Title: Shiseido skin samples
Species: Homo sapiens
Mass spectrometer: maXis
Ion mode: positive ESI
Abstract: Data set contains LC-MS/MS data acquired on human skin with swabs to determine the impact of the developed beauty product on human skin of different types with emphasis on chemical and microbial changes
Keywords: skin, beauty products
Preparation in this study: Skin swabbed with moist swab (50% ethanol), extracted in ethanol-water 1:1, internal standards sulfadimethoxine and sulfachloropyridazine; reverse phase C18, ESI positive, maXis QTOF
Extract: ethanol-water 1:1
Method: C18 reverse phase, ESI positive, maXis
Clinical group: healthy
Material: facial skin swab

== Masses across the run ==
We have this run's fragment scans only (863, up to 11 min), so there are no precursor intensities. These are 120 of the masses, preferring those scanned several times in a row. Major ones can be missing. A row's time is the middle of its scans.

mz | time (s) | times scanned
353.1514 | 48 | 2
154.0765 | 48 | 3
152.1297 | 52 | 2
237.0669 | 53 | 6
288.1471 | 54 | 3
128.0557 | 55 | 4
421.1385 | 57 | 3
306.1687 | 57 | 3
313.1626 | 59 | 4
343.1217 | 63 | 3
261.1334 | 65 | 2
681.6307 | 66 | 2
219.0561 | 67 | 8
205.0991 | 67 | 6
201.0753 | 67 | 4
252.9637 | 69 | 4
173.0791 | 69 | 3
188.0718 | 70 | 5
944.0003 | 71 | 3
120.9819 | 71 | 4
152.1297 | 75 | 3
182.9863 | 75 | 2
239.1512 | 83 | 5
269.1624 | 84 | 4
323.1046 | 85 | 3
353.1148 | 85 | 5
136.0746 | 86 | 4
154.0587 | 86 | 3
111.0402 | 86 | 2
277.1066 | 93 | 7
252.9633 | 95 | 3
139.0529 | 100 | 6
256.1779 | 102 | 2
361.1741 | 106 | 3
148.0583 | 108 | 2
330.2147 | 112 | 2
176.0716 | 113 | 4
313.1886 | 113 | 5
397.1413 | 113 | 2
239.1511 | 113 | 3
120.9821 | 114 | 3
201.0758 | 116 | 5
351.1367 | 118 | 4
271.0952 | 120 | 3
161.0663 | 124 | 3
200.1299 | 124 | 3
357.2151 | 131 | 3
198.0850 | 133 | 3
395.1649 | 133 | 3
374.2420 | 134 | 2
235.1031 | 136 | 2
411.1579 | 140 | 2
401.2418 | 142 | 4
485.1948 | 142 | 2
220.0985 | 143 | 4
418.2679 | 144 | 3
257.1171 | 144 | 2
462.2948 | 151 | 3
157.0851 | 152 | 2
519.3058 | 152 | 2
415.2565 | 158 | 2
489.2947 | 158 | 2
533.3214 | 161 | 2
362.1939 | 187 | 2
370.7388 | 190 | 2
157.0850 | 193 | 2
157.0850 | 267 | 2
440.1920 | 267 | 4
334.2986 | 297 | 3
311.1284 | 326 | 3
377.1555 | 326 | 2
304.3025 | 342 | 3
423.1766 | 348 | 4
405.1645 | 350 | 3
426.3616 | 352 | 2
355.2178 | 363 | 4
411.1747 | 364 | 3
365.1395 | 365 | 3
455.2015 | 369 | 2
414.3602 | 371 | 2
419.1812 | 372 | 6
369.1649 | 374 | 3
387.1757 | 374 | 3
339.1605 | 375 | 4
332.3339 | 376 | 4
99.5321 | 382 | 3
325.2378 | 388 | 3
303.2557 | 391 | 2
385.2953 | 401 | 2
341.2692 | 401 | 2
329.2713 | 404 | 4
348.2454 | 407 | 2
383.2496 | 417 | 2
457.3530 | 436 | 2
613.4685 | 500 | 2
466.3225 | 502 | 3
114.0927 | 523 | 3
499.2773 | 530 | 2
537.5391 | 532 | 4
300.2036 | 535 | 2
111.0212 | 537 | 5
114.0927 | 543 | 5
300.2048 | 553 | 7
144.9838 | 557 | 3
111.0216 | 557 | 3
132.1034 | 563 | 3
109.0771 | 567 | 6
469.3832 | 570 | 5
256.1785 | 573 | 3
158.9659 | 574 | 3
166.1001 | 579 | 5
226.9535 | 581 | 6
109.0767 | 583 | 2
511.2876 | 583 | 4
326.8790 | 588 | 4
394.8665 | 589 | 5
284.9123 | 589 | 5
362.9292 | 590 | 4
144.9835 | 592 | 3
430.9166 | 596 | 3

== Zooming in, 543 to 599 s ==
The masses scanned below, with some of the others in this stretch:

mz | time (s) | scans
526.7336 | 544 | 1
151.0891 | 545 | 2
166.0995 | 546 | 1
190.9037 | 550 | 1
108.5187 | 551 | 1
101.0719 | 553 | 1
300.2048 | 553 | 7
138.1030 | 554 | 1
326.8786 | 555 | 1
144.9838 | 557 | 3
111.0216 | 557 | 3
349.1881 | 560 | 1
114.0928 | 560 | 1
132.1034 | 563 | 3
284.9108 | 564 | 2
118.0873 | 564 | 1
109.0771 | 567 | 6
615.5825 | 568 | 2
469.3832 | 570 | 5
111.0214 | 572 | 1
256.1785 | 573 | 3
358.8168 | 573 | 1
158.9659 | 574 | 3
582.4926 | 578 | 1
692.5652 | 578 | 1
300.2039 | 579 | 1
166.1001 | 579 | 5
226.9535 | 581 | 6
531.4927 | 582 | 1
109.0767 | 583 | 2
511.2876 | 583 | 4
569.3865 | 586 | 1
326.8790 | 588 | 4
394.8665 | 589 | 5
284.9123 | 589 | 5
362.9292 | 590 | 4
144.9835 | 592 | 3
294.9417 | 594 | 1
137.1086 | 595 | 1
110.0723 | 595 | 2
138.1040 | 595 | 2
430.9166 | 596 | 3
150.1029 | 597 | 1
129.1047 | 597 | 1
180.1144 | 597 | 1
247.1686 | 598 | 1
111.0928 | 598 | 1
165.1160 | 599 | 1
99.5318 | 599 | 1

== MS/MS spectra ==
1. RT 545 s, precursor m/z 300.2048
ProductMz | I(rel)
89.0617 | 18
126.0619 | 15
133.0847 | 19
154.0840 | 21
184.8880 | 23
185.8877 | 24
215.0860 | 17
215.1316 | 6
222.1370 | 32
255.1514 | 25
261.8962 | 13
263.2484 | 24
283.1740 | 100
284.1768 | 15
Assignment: Tentative composition C12H30NO7+. A better scan would help confirm this. Some main peaks are unassigned, so the spectrum may be mixed.

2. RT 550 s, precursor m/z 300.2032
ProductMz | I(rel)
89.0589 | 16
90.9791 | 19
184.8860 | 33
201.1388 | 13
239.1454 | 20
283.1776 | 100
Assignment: [M+NH4]+ of C12H26O7, probably Hexaethylene glycol, OCCOCCOCCOCCOCCOCCO. A better scan would help confirm this. (p = 0.75).
Assigned peaks:
  283.1776 = C12H27O7+ loss of NH3
  89.0589 = C4H9O2+ from *CCOCCO
Chance of each structure for C12H26O7 [M+NH4]+:
  Hexaethylene glycol, OCCOCCOCCOCCOCCOCCO (75%)
  none of these (25%)

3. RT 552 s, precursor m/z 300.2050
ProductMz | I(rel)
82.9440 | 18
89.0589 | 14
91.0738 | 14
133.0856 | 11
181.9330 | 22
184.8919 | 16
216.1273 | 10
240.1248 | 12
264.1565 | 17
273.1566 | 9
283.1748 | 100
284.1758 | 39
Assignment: Tentatively Hexaethylene glycol, OCCOCCOCCOCCOCCOCCO (C12H26O7, [M+NH4]+). A better scan would help confirm this. (p = 0.62).
Assigned peaks:
  283.1748 = C12H27O7+ loss of NH3
  133.0856 = C6H13O3+
  91.0738 = C4H11O2+
  89.0589 = C4H9O2+
Chance of each structure for C12H26O7 [M+NH4]+:
  Hexaethylene glycol, OCCOCCOCCOCCOCCOCCO (62%)
  none of these (38%)

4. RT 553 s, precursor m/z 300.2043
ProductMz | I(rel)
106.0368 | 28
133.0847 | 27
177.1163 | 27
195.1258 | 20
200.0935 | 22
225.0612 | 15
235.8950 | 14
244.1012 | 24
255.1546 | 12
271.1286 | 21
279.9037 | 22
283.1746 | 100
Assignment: Tentative composition C12H30NO7+. A better scan would help confirm this. Some main peaks are unassigned, so the spectrum may be mixed.

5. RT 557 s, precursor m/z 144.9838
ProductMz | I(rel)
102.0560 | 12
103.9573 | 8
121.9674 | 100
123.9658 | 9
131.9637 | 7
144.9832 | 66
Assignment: The ion is C5H2N2NaS+. A better scan would help confirm this. Some main peaks are unassigned, so the spectrum may be mixed.

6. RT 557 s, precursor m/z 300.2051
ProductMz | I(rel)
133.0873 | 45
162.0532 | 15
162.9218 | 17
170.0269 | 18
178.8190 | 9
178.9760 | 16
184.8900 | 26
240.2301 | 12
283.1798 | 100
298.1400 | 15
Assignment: Precursor loses NH3 to 283.1798.

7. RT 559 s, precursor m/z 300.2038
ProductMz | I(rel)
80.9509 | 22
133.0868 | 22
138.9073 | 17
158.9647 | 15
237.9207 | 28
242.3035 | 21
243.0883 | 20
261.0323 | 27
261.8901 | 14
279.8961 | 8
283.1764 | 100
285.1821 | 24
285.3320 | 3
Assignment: Tentative composition C12H30NO7+. A better scan would help confirm this. Some main peaks are unassigned, so the spectrum may be mixed.

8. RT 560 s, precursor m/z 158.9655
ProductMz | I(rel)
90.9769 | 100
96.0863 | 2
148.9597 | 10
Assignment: Likely salt cluster ion. A better scan would help confirm this. (p = 0.95)

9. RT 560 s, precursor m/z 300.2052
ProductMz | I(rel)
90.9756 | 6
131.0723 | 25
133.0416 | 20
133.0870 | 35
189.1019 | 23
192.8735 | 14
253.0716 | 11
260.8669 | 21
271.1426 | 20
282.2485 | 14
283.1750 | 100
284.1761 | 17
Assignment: Tentative composition C12H30NO7+. A better scan would help confirm this. (p = 0.79).
Assigned peaks:
  283.1750 = C12H27O7+ loss of NH3
  133.0870 = C6H13O3+

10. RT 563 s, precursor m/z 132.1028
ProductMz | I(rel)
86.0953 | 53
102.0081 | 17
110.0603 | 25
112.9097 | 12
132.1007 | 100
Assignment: Ion C6H14NO2+, likely [M+H]+ of C6H13NO2; structure open.

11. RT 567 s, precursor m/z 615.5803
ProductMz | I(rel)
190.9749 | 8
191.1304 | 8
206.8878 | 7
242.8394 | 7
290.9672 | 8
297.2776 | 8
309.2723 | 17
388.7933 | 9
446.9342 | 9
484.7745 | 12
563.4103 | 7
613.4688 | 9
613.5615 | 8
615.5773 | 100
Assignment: The ion is C38H76N2NaO2+. This ion alone may not settle the call.

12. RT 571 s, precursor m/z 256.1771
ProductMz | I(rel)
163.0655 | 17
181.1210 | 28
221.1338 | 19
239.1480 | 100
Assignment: [M+NH4]+ of C10H22O6, probably pentaethylene glycol, OCCOCCOCCOCCOCCO. A better scan would help confirm this. (p = 0.71).
Assigned peaks:
  239.1480 = C10H23O6+ loss of NH3
Chance of each structure for C10H22O6 [M+NH4]+:
  pentaethylene glycol, OCCOCCOCCOCCOCCO (71%)
  none of these (29%)

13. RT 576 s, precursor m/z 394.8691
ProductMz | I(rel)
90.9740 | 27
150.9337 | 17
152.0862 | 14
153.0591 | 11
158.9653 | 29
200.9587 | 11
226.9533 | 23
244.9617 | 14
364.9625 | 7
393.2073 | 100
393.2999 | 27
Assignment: Likely inorganic or metal-containing ion. (p = 0.80)

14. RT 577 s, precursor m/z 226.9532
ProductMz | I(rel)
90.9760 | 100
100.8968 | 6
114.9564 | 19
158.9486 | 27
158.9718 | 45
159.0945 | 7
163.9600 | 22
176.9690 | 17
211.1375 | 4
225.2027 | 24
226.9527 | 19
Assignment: Likely salt cluster ion. A better scan would help confirm this. (p = 0.77)

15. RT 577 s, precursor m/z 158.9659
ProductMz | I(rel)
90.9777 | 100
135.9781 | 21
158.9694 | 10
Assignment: Likely salt cluster ion. (p = 0.80)

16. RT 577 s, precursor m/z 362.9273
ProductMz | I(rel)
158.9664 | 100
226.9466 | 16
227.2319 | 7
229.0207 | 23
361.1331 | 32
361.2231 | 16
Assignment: Likely salt cluster ion. A better scan would help confirm this. (p = 0.72)

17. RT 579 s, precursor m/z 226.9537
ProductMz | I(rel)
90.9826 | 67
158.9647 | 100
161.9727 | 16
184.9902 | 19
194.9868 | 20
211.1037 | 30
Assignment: Likely salt cluster ion. A better scan would help confirm this. (p = 0.78)

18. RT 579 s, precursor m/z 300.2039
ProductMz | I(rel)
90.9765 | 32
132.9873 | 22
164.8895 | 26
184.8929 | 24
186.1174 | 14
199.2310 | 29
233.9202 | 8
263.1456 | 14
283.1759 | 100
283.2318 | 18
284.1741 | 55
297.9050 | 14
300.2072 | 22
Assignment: Tentative composition C12H30NO7+. A better scan would help confirm this. Some main peaks are unassigned, so the spectrum may be mixed.

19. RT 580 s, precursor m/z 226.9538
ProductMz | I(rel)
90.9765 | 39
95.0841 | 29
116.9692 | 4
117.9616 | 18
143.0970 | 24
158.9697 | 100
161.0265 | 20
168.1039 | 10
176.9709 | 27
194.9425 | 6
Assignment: Likely salt cluster ion. A better scan would help confirm this. (p = 0.94)

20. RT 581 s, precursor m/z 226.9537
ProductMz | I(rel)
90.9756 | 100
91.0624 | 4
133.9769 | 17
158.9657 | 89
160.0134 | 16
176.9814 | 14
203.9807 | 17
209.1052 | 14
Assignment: Likely salt cluster ion. A better scan would help confirm this. (p = 0.93)

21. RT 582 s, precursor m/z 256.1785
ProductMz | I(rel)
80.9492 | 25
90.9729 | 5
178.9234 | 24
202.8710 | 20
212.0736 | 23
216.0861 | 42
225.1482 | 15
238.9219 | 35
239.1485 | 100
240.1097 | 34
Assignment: Tentative composition C10H26NO6+. A better scan would help confirm this. Some main peaks are unassigned, so the spectrum may be mixed.

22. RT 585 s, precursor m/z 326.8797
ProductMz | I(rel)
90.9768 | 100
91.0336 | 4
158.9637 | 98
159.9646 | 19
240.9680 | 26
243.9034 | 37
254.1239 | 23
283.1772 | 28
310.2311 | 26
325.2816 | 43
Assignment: Likely inorganic or metal-containing ion. A better scan would help confirm this. (p = 0.76)

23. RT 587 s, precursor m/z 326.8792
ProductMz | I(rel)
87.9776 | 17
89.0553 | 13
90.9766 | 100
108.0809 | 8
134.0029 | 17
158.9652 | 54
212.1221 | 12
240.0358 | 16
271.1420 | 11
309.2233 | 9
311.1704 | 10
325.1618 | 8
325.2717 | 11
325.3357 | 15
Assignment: Likely inorganic or metal-containing ion. A better scan would help confirm this. (p = 0.77)

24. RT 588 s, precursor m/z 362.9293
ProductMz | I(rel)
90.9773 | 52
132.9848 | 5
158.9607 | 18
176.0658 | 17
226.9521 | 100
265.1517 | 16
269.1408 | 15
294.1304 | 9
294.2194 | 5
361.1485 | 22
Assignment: Likely salt cluster ion. (p = 0.80)

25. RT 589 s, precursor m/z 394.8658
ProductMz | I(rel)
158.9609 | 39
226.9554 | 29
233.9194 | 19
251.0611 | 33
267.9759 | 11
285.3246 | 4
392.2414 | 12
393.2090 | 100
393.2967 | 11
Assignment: Likely salt cluster ion: C3H7O8Cl2Na5K+. A better scan would help confirm this. (p = 0.93)

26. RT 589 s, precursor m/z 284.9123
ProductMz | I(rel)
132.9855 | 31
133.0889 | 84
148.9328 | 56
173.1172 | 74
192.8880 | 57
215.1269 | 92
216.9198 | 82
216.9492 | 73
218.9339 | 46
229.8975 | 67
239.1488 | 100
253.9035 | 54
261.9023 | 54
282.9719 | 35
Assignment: Likely inorganic or metal-containing ion. A better scan would help confirm this. (p = 0.55)

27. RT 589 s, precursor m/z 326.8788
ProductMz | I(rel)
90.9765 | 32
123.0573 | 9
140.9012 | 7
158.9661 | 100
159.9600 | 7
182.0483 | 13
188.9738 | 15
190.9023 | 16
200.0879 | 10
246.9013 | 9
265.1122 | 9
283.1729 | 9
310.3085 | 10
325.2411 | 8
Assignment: Likely inorganic or metal-containing ion. A better scan would help confirm this. (p = 0.70)

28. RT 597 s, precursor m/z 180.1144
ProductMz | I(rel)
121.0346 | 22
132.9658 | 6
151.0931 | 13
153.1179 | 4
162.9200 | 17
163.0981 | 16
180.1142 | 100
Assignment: Tentative composition C9H14N3O+.

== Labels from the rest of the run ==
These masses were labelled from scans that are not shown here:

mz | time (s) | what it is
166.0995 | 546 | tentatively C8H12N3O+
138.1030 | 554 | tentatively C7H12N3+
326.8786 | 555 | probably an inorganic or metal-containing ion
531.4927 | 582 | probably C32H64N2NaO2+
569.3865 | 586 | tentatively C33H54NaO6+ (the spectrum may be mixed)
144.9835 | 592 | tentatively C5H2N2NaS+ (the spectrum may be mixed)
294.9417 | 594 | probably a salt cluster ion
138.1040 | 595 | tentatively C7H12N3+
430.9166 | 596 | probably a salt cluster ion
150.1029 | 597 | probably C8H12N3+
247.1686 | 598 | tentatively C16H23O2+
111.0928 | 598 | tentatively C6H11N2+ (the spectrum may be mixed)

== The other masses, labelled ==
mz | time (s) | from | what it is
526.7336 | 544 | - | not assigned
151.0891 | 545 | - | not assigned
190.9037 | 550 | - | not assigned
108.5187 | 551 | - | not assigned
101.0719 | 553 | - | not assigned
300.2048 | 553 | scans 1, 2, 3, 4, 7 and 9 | likely Hexaethylene glycol, C12H26O7 [M+NH4]+, usually a lab contaminant
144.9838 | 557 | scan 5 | probably C5H2N2NaS+ (the spectrum may be mixed)
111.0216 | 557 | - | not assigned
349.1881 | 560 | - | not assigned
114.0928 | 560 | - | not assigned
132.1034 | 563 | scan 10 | probably C6H13NO2 [M+H]+
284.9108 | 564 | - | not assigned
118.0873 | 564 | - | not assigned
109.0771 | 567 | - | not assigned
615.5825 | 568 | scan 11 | probably C38H76N2NaO2+
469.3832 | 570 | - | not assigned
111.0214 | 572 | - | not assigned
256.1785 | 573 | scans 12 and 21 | likely pentaethylene glycol, C10H22O6 [M+NH4]+, usually a lab contaminant
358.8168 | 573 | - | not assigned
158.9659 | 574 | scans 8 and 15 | probably a salt cluster ion
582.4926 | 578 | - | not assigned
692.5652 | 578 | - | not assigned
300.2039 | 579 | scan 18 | tentatively C12H30NO7+ (the spectrum may be mixed)
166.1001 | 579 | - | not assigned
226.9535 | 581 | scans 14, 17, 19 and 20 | probably a salt cluster ion
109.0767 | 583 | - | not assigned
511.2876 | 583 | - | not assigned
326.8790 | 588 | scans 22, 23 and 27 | probably an inorganic or metal-containing ion
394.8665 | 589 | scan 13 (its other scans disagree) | probably an inorganic or metal-containing ion
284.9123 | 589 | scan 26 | probably an inorganic or metal-containing ion
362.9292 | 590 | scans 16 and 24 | probably a salt cluster ion
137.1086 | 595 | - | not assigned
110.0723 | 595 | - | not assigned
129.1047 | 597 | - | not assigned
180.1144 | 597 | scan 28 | tentatively C9H14N3O+
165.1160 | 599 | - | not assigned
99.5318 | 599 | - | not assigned